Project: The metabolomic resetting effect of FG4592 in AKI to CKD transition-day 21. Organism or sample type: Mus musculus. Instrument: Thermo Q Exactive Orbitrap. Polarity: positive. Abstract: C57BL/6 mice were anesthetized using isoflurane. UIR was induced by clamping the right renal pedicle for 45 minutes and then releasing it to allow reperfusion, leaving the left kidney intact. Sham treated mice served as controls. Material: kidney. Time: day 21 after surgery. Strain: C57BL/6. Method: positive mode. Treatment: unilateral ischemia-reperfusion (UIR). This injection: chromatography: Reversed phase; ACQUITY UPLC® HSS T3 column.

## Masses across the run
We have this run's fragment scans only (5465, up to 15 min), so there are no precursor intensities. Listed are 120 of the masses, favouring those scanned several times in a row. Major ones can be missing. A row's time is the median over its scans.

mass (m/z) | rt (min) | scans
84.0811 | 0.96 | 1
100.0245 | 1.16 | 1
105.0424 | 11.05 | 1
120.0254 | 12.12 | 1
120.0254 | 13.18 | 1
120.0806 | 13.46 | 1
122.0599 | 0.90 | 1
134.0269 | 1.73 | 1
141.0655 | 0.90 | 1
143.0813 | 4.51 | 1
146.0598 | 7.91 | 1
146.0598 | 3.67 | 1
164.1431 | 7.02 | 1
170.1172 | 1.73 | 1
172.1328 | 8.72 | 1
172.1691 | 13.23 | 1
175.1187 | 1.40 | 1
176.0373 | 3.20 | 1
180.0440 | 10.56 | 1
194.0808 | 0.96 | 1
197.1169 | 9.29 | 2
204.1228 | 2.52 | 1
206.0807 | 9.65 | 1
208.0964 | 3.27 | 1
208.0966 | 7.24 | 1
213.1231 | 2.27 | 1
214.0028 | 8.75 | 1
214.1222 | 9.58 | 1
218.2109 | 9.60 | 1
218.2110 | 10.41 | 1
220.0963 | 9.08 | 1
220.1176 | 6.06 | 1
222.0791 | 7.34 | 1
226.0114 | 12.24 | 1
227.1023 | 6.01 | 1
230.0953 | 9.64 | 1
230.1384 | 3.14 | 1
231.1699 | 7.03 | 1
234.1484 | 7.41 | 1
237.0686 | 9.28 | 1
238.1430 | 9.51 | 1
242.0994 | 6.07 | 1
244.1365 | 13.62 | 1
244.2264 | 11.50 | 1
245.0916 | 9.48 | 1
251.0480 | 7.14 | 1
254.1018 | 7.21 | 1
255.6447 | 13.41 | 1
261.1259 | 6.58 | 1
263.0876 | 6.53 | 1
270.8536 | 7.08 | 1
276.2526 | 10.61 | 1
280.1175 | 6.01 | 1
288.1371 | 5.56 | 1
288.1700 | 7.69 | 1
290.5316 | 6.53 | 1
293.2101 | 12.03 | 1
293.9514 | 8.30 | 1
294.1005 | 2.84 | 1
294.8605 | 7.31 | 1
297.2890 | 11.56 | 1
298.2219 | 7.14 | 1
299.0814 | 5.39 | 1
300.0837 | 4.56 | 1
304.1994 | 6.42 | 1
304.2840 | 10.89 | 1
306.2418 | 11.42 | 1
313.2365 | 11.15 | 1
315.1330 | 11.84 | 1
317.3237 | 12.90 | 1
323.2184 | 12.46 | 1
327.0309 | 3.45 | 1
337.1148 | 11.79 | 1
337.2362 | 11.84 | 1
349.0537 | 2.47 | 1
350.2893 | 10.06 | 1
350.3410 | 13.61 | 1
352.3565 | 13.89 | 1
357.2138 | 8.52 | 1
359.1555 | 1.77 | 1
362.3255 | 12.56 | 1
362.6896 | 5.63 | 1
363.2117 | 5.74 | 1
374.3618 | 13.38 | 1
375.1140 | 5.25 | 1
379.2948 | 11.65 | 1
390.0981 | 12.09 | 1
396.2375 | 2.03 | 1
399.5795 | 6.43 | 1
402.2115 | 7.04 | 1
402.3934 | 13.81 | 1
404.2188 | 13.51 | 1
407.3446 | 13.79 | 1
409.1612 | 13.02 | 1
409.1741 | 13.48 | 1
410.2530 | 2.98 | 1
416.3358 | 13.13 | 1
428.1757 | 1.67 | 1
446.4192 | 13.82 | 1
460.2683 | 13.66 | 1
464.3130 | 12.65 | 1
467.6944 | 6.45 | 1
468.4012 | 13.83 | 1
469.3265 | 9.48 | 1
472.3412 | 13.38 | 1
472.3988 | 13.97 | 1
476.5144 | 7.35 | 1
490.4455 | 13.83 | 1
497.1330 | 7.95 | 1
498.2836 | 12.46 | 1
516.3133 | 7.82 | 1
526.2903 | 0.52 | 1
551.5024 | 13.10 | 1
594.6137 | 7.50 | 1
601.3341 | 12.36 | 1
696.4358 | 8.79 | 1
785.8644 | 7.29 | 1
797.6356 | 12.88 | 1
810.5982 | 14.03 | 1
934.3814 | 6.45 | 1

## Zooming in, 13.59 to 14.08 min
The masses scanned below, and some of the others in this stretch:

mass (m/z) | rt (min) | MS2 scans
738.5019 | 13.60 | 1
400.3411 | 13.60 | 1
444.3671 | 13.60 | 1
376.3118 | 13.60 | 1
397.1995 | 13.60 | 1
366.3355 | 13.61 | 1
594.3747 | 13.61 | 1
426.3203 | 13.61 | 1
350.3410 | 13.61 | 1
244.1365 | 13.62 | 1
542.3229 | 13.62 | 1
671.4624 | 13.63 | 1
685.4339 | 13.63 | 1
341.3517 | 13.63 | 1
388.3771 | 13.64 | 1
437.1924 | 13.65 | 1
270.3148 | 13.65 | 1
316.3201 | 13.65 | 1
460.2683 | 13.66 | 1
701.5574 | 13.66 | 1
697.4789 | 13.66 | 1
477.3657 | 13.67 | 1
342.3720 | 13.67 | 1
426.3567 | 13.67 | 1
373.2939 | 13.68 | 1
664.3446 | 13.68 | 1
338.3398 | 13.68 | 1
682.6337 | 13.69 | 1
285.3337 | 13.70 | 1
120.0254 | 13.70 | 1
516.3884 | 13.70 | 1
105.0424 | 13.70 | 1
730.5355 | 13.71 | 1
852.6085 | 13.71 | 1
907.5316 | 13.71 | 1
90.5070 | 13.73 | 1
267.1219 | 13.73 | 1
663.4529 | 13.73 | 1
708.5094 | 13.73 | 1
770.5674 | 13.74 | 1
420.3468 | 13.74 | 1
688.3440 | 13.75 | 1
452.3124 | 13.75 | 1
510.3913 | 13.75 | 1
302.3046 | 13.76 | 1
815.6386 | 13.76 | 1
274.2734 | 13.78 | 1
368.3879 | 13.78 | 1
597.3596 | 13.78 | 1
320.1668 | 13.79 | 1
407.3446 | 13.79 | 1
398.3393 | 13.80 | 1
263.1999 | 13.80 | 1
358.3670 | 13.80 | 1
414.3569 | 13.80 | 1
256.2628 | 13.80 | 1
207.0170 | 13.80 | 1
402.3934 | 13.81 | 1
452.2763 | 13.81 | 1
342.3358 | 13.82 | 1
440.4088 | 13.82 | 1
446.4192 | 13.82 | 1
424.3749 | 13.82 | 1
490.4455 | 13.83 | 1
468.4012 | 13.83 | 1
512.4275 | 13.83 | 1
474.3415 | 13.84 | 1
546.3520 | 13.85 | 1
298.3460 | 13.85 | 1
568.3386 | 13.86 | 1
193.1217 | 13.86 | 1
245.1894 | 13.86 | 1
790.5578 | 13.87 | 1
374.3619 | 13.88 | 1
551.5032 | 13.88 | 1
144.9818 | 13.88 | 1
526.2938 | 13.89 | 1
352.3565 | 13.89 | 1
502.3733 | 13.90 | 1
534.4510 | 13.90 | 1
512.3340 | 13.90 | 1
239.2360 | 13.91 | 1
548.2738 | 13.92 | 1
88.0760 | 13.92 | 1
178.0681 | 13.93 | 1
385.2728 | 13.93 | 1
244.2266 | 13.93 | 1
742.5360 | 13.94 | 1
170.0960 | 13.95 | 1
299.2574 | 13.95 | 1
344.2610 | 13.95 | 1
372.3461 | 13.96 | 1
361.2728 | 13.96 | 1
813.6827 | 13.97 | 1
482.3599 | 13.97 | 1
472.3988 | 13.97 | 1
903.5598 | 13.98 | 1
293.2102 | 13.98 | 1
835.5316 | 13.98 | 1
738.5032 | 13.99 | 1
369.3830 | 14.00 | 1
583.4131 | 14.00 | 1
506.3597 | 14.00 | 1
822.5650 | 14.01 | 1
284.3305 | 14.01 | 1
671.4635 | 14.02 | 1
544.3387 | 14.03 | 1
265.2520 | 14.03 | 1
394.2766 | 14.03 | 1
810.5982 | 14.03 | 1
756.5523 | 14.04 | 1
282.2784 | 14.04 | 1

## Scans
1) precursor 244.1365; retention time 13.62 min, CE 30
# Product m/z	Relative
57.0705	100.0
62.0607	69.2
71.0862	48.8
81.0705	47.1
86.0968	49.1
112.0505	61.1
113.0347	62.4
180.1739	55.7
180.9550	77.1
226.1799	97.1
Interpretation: By mass alone: 86.0968 C5H12N+, 81.0705 C6H9+, 71.0862 C5H11+, 57.0705 C4H9+. The spectrum may be mixed.

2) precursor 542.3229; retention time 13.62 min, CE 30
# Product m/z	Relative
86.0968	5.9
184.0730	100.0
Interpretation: lysophosphatidylcholine; LPC 20:5; C28H48NO7P; [M+H]+.
Peaks:
- m/z 86.0968 C5H12N+
- m/z 184.0730 C5H15NO4P+

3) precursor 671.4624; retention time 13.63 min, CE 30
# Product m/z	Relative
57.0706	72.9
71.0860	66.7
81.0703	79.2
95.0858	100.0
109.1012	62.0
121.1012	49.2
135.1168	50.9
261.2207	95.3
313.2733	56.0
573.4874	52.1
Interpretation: Losses from the precursor: H3PO4 to 573.4874. Tentative formulas, best first: C37H68O8P+ 0.83. If right, neutral C37H67O8P, [M+H]+. Under C37H68O8P+: peaks explained: 573.4874 C37H65O4+, 313.2733 C19H37O3+, 261.2207 C18H29O+, 135.1168 C10H15+, 121.1012 C9H13+, 109.1012 C8H13+, 95.0858 C7H11+, 81.0703 C6H9+, 71.0860 C5H11+, 57.0706 C4H9+.

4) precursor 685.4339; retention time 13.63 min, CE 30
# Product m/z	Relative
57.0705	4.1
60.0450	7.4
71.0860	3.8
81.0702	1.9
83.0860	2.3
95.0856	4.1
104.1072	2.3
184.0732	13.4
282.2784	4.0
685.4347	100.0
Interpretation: By mass alone: 104.1072 C5H14NO+, 95.0856 C7H11+, 83.0860 C6H11+, 81.0702 C6H9+, 71.0860 C5H11+, 60.0450 C2H6NO+, 57.0705 C4H9+.

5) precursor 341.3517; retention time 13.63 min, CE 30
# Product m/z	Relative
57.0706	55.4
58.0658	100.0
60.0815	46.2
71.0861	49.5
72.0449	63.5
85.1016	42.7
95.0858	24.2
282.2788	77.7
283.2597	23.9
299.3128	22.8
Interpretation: Best ion formula, uncertain: C21H45N2O+.
Peaks:
- m/z 57.0706 C4H9+
- m/z 58.0658 C3H8N+
- m/z 60.0815 C3H10N+
- m/z 71.0861 C5H11+
- m/z 72.0449 C3H6NO+
- m/z 85.1016 C6H13+
- m/z 95.0858 C7H11+
- m/z 282.2788 C18H36NO+ (C3H9N lost)

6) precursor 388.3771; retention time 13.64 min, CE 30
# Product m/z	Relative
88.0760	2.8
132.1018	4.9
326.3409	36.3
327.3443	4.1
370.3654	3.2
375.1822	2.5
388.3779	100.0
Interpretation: Ion C23H50NO3+, likely [M+H]+ of C23H49NO3; structure open.

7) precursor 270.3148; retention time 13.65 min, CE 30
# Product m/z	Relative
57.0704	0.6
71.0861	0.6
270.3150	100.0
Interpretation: The ion is C18H40N+. Likely class: Organonitrogen compounds.
Peaks:
- m/z 57.0704 C4H9+
- m/z 71.0861 C5H11+
- m/z 270.3150 C18H40N+ precursor

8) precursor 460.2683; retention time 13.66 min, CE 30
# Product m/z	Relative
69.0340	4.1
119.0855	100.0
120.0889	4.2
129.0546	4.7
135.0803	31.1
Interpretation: Tentative formulas, best first: C26H38NO6+ 0.90. Under C26H38NO6+: fragment formulas: 135.0803 C9H11O+, 129.0546 C6H9O3+, 119.0855 C9H11+, 69.0340 C4H5O+. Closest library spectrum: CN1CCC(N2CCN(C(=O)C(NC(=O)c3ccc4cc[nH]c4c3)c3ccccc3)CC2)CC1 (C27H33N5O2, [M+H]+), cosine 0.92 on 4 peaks; too weak to name it.

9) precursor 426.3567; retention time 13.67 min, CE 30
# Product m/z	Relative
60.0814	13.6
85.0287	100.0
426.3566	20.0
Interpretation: The ion is C25H48NO4+. Likely class: Fatty Acyls.
Peaks:
- m/z 60.0814 C3H10N+
- m/z 85.0287 C4H5O2+
- m/z 426.3566 C25H48NO4+ precursor

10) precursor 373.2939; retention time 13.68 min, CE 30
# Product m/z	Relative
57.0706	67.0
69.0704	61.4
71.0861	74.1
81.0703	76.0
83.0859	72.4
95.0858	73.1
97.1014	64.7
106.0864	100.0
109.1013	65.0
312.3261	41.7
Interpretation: By mass alone: 109.1013 C8H13+, 106.0864 C4H12NO2+, 97.1014 C7H13+, 95.0858 C7H11+, 83.0859 C6H11+, 81.0703 C6H9+, 71.0861 C5H11+, 69.0704 C5H9+.

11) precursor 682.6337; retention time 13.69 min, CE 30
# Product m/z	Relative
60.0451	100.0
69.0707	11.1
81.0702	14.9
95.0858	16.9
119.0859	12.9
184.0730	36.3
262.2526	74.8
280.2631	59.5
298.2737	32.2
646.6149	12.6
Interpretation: Losses from the precursor: 2 H2O to 646.6149. By mass alone: 119.0859 C9H11+, 95.0858 C7H11+, 81.0702 C6H9+.

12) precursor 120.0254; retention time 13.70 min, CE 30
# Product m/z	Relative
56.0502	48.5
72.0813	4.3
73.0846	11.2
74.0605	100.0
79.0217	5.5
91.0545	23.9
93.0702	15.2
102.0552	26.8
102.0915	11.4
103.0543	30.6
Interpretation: Unassigned. The spectrum may be mixed.

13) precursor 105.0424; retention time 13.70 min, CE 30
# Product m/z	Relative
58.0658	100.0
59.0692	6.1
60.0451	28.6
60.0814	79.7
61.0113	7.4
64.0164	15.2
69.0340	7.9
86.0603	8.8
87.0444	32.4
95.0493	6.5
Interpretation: Unknown.

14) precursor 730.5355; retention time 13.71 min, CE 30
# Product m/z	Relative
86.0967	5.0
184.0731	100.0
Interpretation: PC 32:2, C40H76NO8P, [M+H]+; phosphatidylcholine by its class-specific fragments. Sum composition; the individual chains are not resolved.
Peaks:
- m/z 86.0967 C5H12N+
- m/z 184.0731 C5H15NO4P+

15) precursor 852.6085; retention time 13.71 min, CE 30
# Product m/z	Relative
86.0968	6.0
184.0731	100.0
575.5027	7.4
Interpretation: Likely the lipid PC 40:5;O (C48H86NO9P, [M+H]+).
Peaks:
- m/z 86.0968 C5H12N+
- m/z 184.0731 C5H15NO4P+
- m/z 575.5027 C37H67O4+

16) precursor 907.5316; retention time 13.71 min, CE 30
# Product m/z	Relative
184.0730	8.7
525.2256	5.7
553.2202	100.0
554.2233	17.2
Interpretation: [M+Na]+ of C55H72N4O6; a weak lead is Pheophytin-b, C=Cc1c(C)c2cc3nc(c4c5[nH]c(cc6nc(cc1[nH]2)C(C=O)=C6CC)c(C)c5C(=O)C4C(=O)OC)C(CCC(=O)OCC=C(C)CCCC(C)CCCC(C)CCCC(C)C)C3C or something close to it. Likely class: Tetrapyrroles and derivatives. This ion alone may not settle the call.
Peaks:
- m/z 553.2202 C33H30N4NaO3+

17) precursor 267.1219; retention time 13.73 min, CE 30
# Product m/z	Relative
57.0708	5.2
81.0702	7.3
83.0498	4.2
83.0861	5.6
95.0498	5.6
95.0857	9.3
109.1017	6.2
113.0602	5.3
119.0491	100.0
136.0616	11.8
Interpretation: The ion is C14H19O5+.
Peaks:
- m/z 57.0708 C4H9+
- m/z 81.0702 C6H9+
- m/z 83.0498 C5H7O+
- m/z 83.0861 C6H11+
- m/z 95.0498 C6H7O+
- m/z 95.0857 C7H11+
- m/z 109.1017 C8H13+
- m/z 113.0602 C6H9O2+
- m/z 119.0491 C8H7O+

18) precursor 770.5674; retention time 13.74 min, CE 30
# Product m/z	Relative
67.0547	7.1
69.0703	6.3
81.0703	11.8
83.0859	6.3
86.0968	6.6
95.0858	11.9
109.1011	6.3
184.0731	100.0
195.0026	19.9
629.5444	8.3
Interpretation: The ion is C43H81NO8P+. Likely class: Glycerophospholipids. This scan alone may not settle the call.
Peaks:
- m/z 67.0547 C5H7+
- m/z 69.0703 C5H9+
- m/z 81.0703 C6H9+
- m/z 83.0859 C6H11+
- m/z 86.0968 C5H12N+
- m/z 95.0858 C7H11+
- m/z 109.1011 C8H13+
- m/z 184.0731 C5H15NO4P+

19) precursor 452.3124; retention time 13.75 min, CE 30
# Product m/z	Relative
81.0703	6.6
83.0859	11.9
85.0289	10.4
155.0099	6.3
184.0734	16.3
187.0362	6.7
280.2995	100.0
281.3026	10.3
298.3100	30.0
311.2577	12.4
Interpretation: Tentatively the lipid LPE O-17:1 (C22H46NO6P, [M+H]+).
Peaks:
- m/z 81.0703 C6H9+
- m/z 83.0859 C6H11+
- m/z 85.0289 C4H5O2+
- m/z 155.0099 C3H8O5P+
- m/z 184.0734 C5H15NO4P+
- m/z 187.0362 C4H12O6P+
- m/z 280.2995 C19H38N+
- m/z 298.3100 C19H40NO+
- m/z 311.2577 C19H35O3+

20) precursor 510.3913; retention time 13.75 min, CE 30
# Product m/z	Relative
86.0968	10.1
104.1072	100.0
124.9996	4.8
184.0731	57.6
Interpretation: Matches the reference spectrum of LPC O-18:0: C26H56NO6P, ion [M+H]+. (ether lysophosphatidylcholine).
Peaks:
- m/z 86.0968 C5H12N+
- m/z 104.1072 C5H14NO+
- m/z 124.9996 C2H6O4P+
- m/z 184.0731 C5H15NO4P+

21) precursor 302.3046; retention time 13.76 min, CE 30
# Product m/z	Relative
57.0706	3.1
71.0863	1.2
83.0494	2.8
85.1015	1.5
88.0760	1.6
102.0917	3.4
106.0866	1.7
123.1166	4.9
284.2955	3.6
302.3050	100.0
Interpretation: The ion is C18H40NO2+. Likely class: Fatty Acyls.
Peaks:
- m/z 57.0706 C4H9+
- m/z 71.0863 C5H11+
- m/z 83.0494 C5H7O+
- m/z 85.1015 C6H13+
- m/z 123.1166 C9H15+
- m/z 284.2955 C18H38NO+ (H2O lost)
- m/z 302.3050 C18H40NO2+ precursor

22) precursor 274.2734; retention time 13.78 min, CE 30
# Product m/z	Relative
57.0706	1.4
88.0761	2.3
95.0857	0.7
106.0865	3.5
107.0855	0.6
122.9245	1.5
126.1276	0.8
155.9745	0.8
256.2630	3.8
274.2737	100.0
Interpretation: The ion is C16H36NO2+. Likely class: Fatty Acyls.
Peaks:
- m/z 57.0706 C4H9+
- m/z 95.0857 C7H11+
- m/z 107.0855 C8H11+
- m/z 256.2630 C16H34NO+ (H2O lost)
- m/z 274.2737 C16H36NO2+ precursor

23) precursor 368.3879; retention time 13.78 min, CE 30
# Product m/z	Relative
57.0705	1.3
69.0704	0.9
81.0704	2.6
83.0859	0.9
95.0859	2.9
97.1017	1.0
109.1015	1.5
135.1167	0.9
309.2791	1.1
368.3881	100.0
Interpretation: Best ion formula, uncertain: C24H50NO+.
Peaks:
- m/z 57.0705 C4H9+
- m/z 69.0704 C5H9+
- m/z 81.0704 C6H9+
- m/z 83.0859 C6H11+
- m/z 95.0859 C7H11+
- m/z 97.1017 C7H13+
- m/z 109.1015 C8H13+
- m/z 135.1167 C10H15+
- m/z 368.3881 C24H50NO+ precursor

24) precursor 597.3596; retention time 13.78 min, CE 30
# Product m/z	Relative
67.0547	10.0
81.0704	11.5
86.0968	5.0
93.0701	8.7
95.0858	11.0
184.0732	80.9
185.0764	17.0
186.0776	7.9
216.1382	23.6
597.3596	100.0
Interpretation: Tentatively the lipid PE 23:1;O2 (C28H54NO10P, [M+H]+). What was isolated is the M+1 isotope of that ion.

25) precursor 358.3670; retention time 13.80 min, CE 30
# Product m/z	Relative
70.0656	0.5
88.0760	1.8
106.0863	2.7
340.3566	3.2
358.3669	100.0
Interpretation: The ion is C22H48NO2+.
Peaks:
- m/z 340.3566 C22H46NO+ (H2O lost)
- m/z 358.3669 C22H48NO2+ precursor

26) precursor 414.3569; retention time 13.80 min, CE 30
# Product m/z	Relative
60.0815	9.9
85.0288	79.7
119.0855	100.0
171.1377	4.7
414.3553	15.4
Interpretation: [M+H]+ of CAR 17:0, C24H47NO4 (rule-based lipid annotation).
Peaks:
- m/z 60.0815 C3H10N+
- m/z 85.0288 C4H5O2+
- m/z 119.0855 C9H11+
- m/z 171.1377 C10H19O2+
- m/z 414.3553 C24H48NO4+ precursor

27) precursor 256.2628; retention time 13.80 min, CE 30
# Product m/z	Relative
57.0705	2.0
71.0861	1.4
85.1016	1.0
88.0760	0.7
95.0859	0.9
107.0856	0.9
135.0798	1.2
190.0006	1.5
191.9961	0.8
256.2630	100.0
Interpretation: The ion is C16H34NO+. Likely class: Fatty Acyls.
Peaks:
- m/z 57.0705 C4H9+
- m/z 71.0861 C5H11+
- m/z 85.1016 C6H13+
- m/z 88.0760 C4H10NO+
- m/z 95.0859 C7H11+
- m/z 107.0856 C8H11+
- m/z 256.2630 C16H34NO+ precursor

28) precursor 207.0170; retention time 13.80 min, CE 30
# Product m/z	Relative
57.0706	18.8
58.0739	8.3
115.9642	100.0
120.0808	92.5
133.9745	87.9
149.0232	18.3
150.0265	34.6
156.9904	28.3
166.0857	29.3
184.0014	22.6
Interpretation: Unknown.

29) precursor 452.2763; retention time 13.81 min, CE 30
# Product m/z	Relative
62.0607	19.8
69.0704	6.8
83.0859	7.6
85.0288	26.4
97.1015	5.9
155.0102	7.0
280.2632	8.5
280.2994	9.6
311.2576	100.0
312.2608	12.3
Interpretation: LPE 16:1, C21H42NO7P, [M+H]+; lysophosphatidylethanolamine by its class-specific fragments.
Peaks:
- m/z 62.0607 C2H8NO+
- m/z 69.0704 C5H9+
- m/z 83.0859 C6H11+
- m/z 85.0288 C4H5O2+
- m/z 97.1015 C7H13+
- m/z 155.0102 C3H8O5P+
- m/z 280.2632 C18H34NO+
- m/z 280.2994 C19H38N+
- m/z 311.2576 C19H35O3+

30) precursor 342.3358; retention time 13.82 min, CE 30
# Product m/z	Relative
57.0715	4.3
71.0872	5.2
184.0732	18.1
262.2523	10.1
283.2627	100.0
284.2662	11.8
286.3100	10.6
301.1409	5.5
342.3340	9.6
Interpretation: [M]+ of C21H44NO2; a weak lead is hexadecanoylcholine, CCCCCCCCCCCCCCCC(=O)OCC[N+](C)(C)C or something close to it. Likely class: Organonitrogen compounds. This scan alone may not settle the call. The spectrum may be mixed.
Peaks:
- m/z 262.2523 C18H32N+
- m/z 283.2627 C18H35O2+ (C3H9N lost)
- m/z 286.3100 C18H40NO+ (C3H4O lost)
- m/z 342.3340 C21H44NO2+ precursor

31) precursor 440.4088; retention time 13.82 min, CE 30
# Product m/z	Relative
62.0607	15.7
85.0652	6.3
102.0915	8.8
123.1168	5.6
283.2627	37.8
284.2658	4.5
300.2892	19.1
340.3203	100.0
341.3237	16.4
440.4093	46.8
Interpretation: Ion C27H54NO3+, likely [M+H]+ of C27H53NO3; structure open. Likely class: Fatty Acyls.
Chance of each structure for C27H53NO3 [M+H]+:
- 20% CCCCCCCCCCCCCCCC(=O)OCCN1C(C)(C)CC(O)CC1(C)C (in silico)
- 80% other
Peaks:
- m/z 62.0607 C2H8NO+
- m/z 85.0652 C5H9O+
- m/z 102.0915 C5H12NO+
- m/z 123.1168 C9H15+
- m/z 283.2627 C18H35O2+
- m/z 300.2892 C18H38NO2+
- m/z 340.3203 C21H42NO2+
- m/z 440.4093 C27H54NO3+ precursor

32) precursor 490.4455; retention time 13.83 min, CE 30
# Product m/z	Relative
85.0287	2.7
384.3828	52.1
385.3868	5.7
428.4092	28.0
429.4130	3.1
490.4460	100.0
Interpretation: Best ion formula, uncertain: C28H60NO5+.
Peaks:
- m/z 85.0287 C4H5O2+
- m/z 384.3828 C24H50NO2+
- m/z 428.4092 C26H54NO3+ (C2H6O2 lost)
- m/z 490.4460 C28H60NO5+ precursor

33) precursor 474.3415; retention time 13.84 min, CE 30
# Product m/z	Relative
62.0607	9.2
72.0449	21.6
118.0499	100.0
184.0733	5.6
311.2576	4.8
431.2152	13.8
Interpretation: The ion is best explained as C25H48NO7+.
Peaks:
- m/z 62.0607 C2H8NO+
- m/z 72.0449 C3H6NO+
- m/z 118.0499 C4H8NO3+
- m/z 311.2576 C19H35O3+

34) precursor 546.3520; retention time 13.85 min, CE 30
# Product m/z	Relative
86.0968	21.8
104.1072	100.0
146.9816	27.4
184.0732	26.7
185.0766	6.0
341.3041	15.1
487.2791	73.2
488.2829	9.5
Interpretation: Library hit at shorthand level: LPC 18:0 | C26H54NO7P | [M+Na]+. Class: lysophosphatidylcholine.
Peaks:
- m/z 86.0968 C5H12N+
- m/z 104.1072 C5H14NO+
- m/z 146.9816 C2H5NaO4P+
- m/z 487.2791 C23H45NaO7P+ (C3H9N lost)

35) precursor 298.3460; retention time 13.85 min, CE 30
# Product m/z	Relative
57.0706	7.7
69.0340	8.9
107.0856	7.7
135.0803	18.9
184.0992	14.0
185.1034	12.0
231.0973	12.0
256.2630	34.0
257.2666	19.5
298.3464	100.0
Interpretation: Best ion formula, uncertain: C20H44N+. This spectrum alone may not be enough to confirm it. The spectrum may be mixed.

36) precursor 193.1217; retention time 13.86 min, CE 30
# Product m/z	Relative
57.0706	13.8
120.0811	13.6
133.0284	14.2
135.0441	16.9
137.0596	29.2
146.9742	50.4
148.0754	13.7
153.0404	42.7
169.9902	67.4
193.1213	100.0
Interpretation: Losses from the precursor: C4H8 to 137.0596. By mass alone: 120.0811 C8H10N+. The spectrum may be mixed.

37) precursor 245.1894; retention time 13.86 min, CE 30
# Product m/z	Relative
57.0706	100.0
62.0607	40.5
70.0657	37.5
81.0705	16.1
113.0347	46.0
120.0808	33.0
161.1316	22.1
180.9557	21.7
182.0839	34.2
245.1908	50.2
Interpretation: By mass alone: 81.0705 C6H9+.

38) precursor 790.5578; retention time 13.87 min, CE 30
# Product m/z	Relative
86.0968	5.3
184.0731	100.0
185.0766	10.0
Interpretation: Ion C42H81NO10P+, likely [M+H]+ of C42H80NO10P; structure open. Likely class: Glycerophospholipids.
Peaks:
- m/z 86.0968 C5H12N+
- m/z 184.0731 C5H15NO4P+

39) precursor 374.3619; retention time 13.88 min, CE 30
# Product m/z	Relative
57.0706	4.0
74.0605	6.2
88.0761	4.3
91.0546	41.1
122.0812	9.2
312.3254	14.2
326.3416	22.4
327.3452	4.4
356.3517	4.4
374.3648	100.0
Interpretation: Best ion formula, uncertain: C22H48NO3+.
Peaks:
- m/z 57.0706 C4H9+
- m/z 74.0605 C3H8NO+
- m/z 88.0761 C4H10NO+
- m/z 91.0546 C7H7+
- m/z 122.0812 C4H12NO3+
- m/z 312.3254 C20H42NO+ (C2H6O2 lost)
- m/z 326.3416 C21H44NO+ (CH4O2 lost)
- m/z 356.3517 C22H46NO2+ (H2O lost)
- m/z 374.3648 C22H48NO3+ precursor

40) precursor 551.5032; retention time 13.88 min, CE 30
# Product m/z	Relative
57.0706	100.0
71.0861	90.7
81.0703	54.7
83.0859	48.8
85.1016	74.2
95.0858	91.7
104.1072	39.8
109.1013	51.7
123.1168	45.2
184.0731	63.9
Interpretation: By mass alone: 123.1168 C9H15+, 109.1013 C8H13+, 104.1072 C5H14NO+, 95.0858 C7H11+, 85.1016 C6H13+, 83.0859 C6H11+, 81.0703 C6H9+, 71.0861 C5H11+.

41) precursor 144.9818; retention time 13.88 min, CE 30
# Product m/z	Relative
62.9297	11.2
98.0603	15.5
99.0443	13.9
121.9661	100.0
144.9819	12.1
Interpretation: Unknown.

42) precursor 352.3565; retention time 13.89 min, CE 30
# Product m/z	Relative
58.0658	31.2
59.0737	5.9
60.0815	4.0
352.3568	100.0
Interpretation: The ion is C23H46NO+.
Chance of each structure for C23H46NO [M]+:
- 8% CCCCCCCCC=CCCCCCCCCC(=O)C[N+](C)(C)C (in silico)
- 4% trimethyl-[(Z)-3-oxoicos-11-en-2-yl]azanium, CCCCCCCCC=CCCCCCCCC(=O)C(C)[N+](C)(C)C
- 88% other
Peaks:
- m/z 58.0658 C3H8N+
- m/z 60.0815 C3H10N+
- m/z 352.3568 C23H46NO+ precursor

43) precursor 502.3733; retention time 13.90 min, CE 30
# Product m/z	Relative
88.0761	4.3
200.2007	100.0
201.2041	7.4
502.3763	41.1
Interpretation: Level 4: C27H51NO7 | [M+H]+.
Peaks:
- m/z 88.0761 C4H10NO+
- m/z 200.2007 C12H26NO+
- m/z 502.3763 C27H52NO7+ precursor

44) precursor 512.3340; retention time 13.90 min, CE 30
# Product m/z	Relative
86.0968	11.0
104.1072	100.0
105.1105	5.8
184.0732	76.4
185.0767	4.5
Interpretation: Tentatively the lipid LPC 16:0;O (C24H50NO8P, [M+H]+).
Peaks:
- m/z 86.0968 C5H12N+
- m/z 104.1072 C5H14NO+
- m/z 184.0732 C5H15NO4P+

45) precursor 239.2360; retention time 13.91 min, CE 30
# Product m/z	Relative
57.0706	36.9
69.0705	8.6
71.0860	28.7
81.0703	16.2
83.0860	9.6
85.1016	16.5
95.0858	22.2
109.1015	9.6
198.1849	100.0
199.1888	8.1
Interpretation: The ion is C16H31O+. Likely class: Fatty Acyls.
Peaks:
- m/z 57.0706 C4H9+
- m/z 69.0705 C5H9+
- m/z 71.0860 C5H11+
- m/z 81.0703 C6H9+
- m/z 83.0860 C6H11+
- m/z 85.1016 C6H13+
- m/z 95.0858 C7H11+
- m/z 109.1015 C8H13+

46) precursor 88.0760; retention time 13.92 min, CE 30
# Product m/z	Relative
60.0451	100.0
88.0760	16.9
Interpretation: Ion C4H10NO+, likely [M+H]+ of C4H9NO; structure open.
Chance of each structure for C4H9NO [M+H]+:
- 27% N-ethylacetamide, CCNC(C)=O
- 8% Butyramide, CCCC(N)=O
- 65% other
Peaks:
- m/z 60.0451 C2H6NO+ (C2H4 lost)
- m/z 88.0760 C4H10NO+ precursor

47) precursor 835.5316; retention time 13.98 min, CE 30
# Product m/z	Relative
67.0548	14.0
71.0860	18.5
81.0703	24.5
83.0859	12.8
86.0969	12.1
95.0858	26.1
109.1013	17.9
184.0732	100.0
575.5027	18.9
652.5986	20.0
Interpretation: By mass alone: 109.1013 C8H13+, 95.0858 C7H11+, 86.0969 C5H12N+, 83.0859 C6H11+, 81.0703 C6H9+, 71.0860 C5H11+, 67.0548 C5H7+.

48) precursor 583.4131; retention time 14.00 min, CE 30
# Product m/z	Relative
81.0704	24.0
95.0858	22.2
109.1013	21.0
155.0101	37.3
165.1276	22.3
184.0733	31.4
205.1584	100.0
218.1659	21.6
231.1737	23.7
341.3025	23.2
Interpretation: By mass alone: 165.1276 C11H17O+, 109.1013 C8H13+, 95.0858 C7H11+, 81.0704 C6H9+.

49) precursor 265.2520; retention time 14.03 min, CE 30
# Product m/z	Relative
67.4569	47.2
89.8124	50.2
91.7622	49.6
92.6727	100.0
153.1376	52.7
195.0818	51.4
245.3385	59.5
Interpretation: The ion is C18H33O+. This scan alone may not settle the call. Some main peaks are unassigned, so the spectrum may be mixed.

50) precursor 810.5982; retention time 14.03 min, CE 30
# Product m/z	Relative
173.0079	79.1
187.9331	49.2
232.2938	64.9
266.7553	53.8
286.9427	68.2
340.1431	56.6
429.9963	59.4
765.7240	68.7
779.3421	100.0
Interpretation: Best ion formula, uncertain: C46H85NO8P+. Some main peaks are unassigned, so the spectrum may be mixed.

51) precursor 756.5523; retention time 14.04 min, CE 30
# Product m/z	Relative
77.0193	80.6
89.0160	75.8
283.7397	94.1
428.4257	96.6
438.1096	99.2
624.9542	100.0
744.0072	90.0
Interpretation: Best ion formula, uncertain: C42H79NO8P+. Some main peaks are unassigned, so the spectrum may be mixed.

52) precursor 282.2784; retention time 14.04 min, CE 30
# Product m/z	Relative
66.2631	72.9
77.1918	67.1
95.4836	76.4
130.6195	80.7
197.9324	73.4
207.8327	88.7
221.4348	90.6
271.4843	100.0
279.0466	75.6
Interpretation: The ion is C18H36NO+. Some main peaks are unassigned, so the spectrum may be mixed.

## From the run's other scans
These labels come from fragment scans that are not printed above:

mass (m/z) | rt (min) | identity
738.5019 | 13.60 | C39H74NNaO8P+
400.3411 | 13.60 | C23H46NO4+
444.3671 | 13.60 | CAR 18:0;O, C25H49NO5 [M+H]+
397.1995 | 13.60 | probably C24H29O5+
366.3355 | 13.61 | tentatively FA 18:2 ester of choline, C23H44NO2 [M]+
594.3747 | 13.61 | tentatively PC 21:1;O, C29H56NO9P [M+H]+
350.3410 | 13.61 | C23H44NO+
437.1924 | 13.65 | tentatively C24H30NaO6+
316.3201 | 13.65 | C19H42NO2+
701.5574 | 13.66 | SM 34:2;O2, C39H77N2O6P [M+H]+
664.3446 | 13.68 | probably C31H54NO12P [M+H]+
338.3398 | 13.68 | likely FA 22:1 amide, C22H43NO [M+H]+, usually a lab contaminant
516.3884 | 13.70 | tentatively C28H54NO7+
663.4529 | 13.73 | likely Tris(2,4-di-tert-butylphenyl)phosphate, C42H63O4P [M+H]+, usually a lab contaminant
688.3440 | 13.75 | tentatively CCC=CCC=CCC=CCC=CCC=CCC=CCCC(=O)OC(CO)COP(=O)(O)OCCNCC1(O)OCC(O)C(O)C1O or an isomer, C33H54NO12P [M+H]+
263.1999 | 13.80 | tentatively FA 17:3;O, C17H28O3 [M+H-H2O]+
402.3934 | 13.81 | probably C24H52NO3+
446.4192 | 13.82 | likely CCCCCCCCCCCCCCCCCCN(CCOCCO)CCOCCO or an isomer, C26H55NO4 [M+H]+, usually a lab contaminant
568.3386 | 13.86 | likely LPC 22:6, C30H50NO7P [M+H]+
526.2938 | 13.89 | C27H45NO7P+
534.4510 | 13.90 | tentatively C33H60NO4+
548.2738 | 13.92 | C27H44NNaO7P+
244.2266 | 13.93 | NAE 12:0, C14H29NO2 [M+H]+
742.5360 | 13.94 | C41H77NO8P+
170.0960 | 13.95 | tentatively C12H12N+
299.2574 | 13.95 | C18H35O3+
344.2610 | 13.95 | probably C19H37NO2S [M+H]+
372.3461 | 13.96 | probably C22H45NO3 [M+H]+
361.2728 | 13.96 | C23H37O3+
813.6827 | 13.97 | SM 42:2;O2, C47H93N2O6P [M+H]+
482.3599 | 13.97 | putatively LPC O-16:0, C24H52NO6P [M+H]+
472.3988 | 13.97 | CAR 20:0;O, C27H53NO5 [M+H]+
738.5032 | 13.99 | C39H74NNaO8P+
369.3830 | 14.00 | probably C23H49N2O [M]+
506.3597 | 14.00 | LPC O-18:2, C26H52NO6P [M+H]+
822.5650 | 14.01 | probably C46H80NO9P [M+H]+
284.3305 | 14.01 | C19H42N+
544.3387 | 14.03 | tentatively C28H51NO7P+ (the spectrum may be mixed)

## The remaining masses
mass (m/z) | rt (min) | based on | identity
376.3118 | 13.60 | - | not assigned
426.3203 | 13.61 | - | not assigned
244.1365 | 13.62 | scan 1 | not assigned
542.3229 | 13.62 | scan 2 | LPC 20:5, C28H48NO7P [M+H]+
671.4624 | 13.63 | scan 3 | not assigned
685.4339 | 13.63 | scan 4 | not assigned
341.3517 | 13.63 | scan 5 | tentatively C21H45N2O+
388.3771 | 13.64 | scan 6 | probably C23H49NO3 [M+H]+
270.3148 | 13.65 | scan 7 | C18H40N+
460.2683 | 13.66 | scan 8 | not assigned
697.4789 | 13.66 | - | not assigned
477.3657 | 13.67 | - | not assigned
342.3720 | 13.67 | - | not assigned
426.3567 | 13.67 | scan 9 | C25H48NO4+
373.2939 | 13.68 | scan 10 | not assigned
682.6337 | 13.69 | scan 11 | not assigned
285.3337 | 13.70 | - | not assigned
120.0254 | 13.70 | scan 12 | not assigned
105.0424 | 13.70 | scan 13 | not assigned
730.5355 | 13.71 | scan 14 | PC 32:2, C40H76NO8P [M+H]+
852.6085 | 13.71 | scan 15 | likely PC 40:5;O, C48H86NO9P [M+H]+
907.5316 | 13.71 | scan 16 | tentatively Pheophytin-b or an isomer, C55H72N4O6 [M+Na]+
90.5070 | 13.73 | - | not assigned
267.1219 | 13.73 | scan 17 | C14H19O5+
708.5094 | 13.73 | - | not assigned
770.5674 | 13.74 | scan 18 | probably C43H81NO8P+
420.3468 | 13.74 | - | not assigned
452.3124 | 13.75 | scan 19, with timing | tentatively LPE O-17:1, C22H46NO6P [M+H]+, though it may just be [M+K]+ of the molecule that gives 414.3569 (CAR 17:0)
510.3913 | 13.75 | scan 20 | putatively LPC O-18:0, C26H56NO6P [M+H]+
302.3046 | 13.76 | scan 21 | C18H40NO2+
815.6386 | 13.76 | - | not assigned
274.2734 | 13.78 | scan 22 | C16H36NO2+
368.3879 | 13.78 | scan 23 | tentatively C24H50NO+
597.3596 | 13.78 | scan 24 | perhaps an isotope peak of C28H55NO10P+
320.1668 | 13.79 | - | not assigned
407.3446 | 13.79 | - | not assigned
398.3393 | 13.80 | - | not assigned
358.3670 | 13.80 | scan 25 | C22H48NO2+
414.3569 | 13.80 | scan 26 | CAR 17:0, C24H47NO4 [M+H]+
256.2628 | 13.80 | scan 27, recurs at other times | C16H34NO+ (perhaps background, or a peak's tail)
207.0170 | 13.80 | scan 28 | not assigned
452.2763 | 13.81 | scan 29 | LPE 16:1, C21H42NO7P [M+H]+
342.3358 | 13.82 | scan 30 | tentatively hexadecanoylcholine or an isomer, C21H44NO2 [M]+ (the spectrum may be mixed)
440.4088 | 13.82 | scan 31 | probably C27H53NO3 [M+H]+
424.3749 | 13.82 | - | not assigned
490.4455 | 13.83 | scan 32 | tentatively C28H60NO5+
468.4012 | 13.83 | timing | probably [M+Na]+ of the molecule that gives 446.4192 (likely CCCCCCCCCCCCCCCCCCN(CCOCCO)CCOCCO or an isomer), usually a lab contaminant
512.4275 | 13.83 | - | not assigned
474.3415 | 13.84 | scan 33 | C25H48NO7+
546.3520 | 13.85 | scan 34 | putatively LPC 18:0, C26H54NO7P [M+Na]+
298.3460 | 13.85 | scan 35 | tentatively C20H44N+ (the spectrum may be mixed)
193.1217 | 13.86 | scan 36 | not assigned
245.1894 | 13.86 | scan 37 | not assigned
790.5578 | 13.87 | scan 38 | probably C42H80NO10P [M+H]+
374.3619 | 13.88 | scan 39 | tentatively C22H48NO3+
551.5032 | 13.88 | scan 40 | not assigned
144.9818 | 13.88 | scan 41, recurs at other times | not assigned (perhaps background, or a peak's tail)
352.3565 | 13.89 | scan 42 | C23H46NO+
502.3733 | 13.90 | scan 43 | probably C27H51NO7 [M+H]+
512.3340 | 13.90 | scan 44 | tentatively LPC 16:0;O, C24H50NO8P [M+H]+
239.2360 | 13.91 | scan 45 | C16H31O+
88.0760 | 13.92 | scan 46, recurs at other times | probably C4H9NO [M+H]+ (perhaps background, or a peak's tail)
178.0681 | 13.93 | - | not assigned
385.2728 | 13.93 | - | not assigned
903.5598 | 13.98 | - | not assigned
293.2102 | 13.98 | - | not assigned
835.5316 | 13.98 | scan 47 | not assigned
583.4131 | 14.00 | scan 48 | not assigned
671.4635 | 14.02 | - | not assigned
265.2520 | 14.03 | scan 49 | probably C18H33O+ (the spectrum may be mixed)
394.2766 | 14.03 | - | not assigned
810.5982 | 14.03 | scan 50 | tentatively C46H85NO8P+ (the spectrum may be mixed)
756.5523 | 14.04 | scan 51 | tentatively C42H79NO8P+ (the spectrum may be mixed)
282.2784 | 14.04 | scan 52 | probably C18H36NO+ (the spectrum may be mixed)

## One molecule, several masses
- At 13.82 min, 2 masses probably come from one molecule, likely CCCCCCCCCCCCCCCCCCN(CCOCCO)CCOCCO or an isomer (C26H55NO4), usually a lab contaminant: 446.4192 [M+H]+ and 468.4012 [M+Na]+.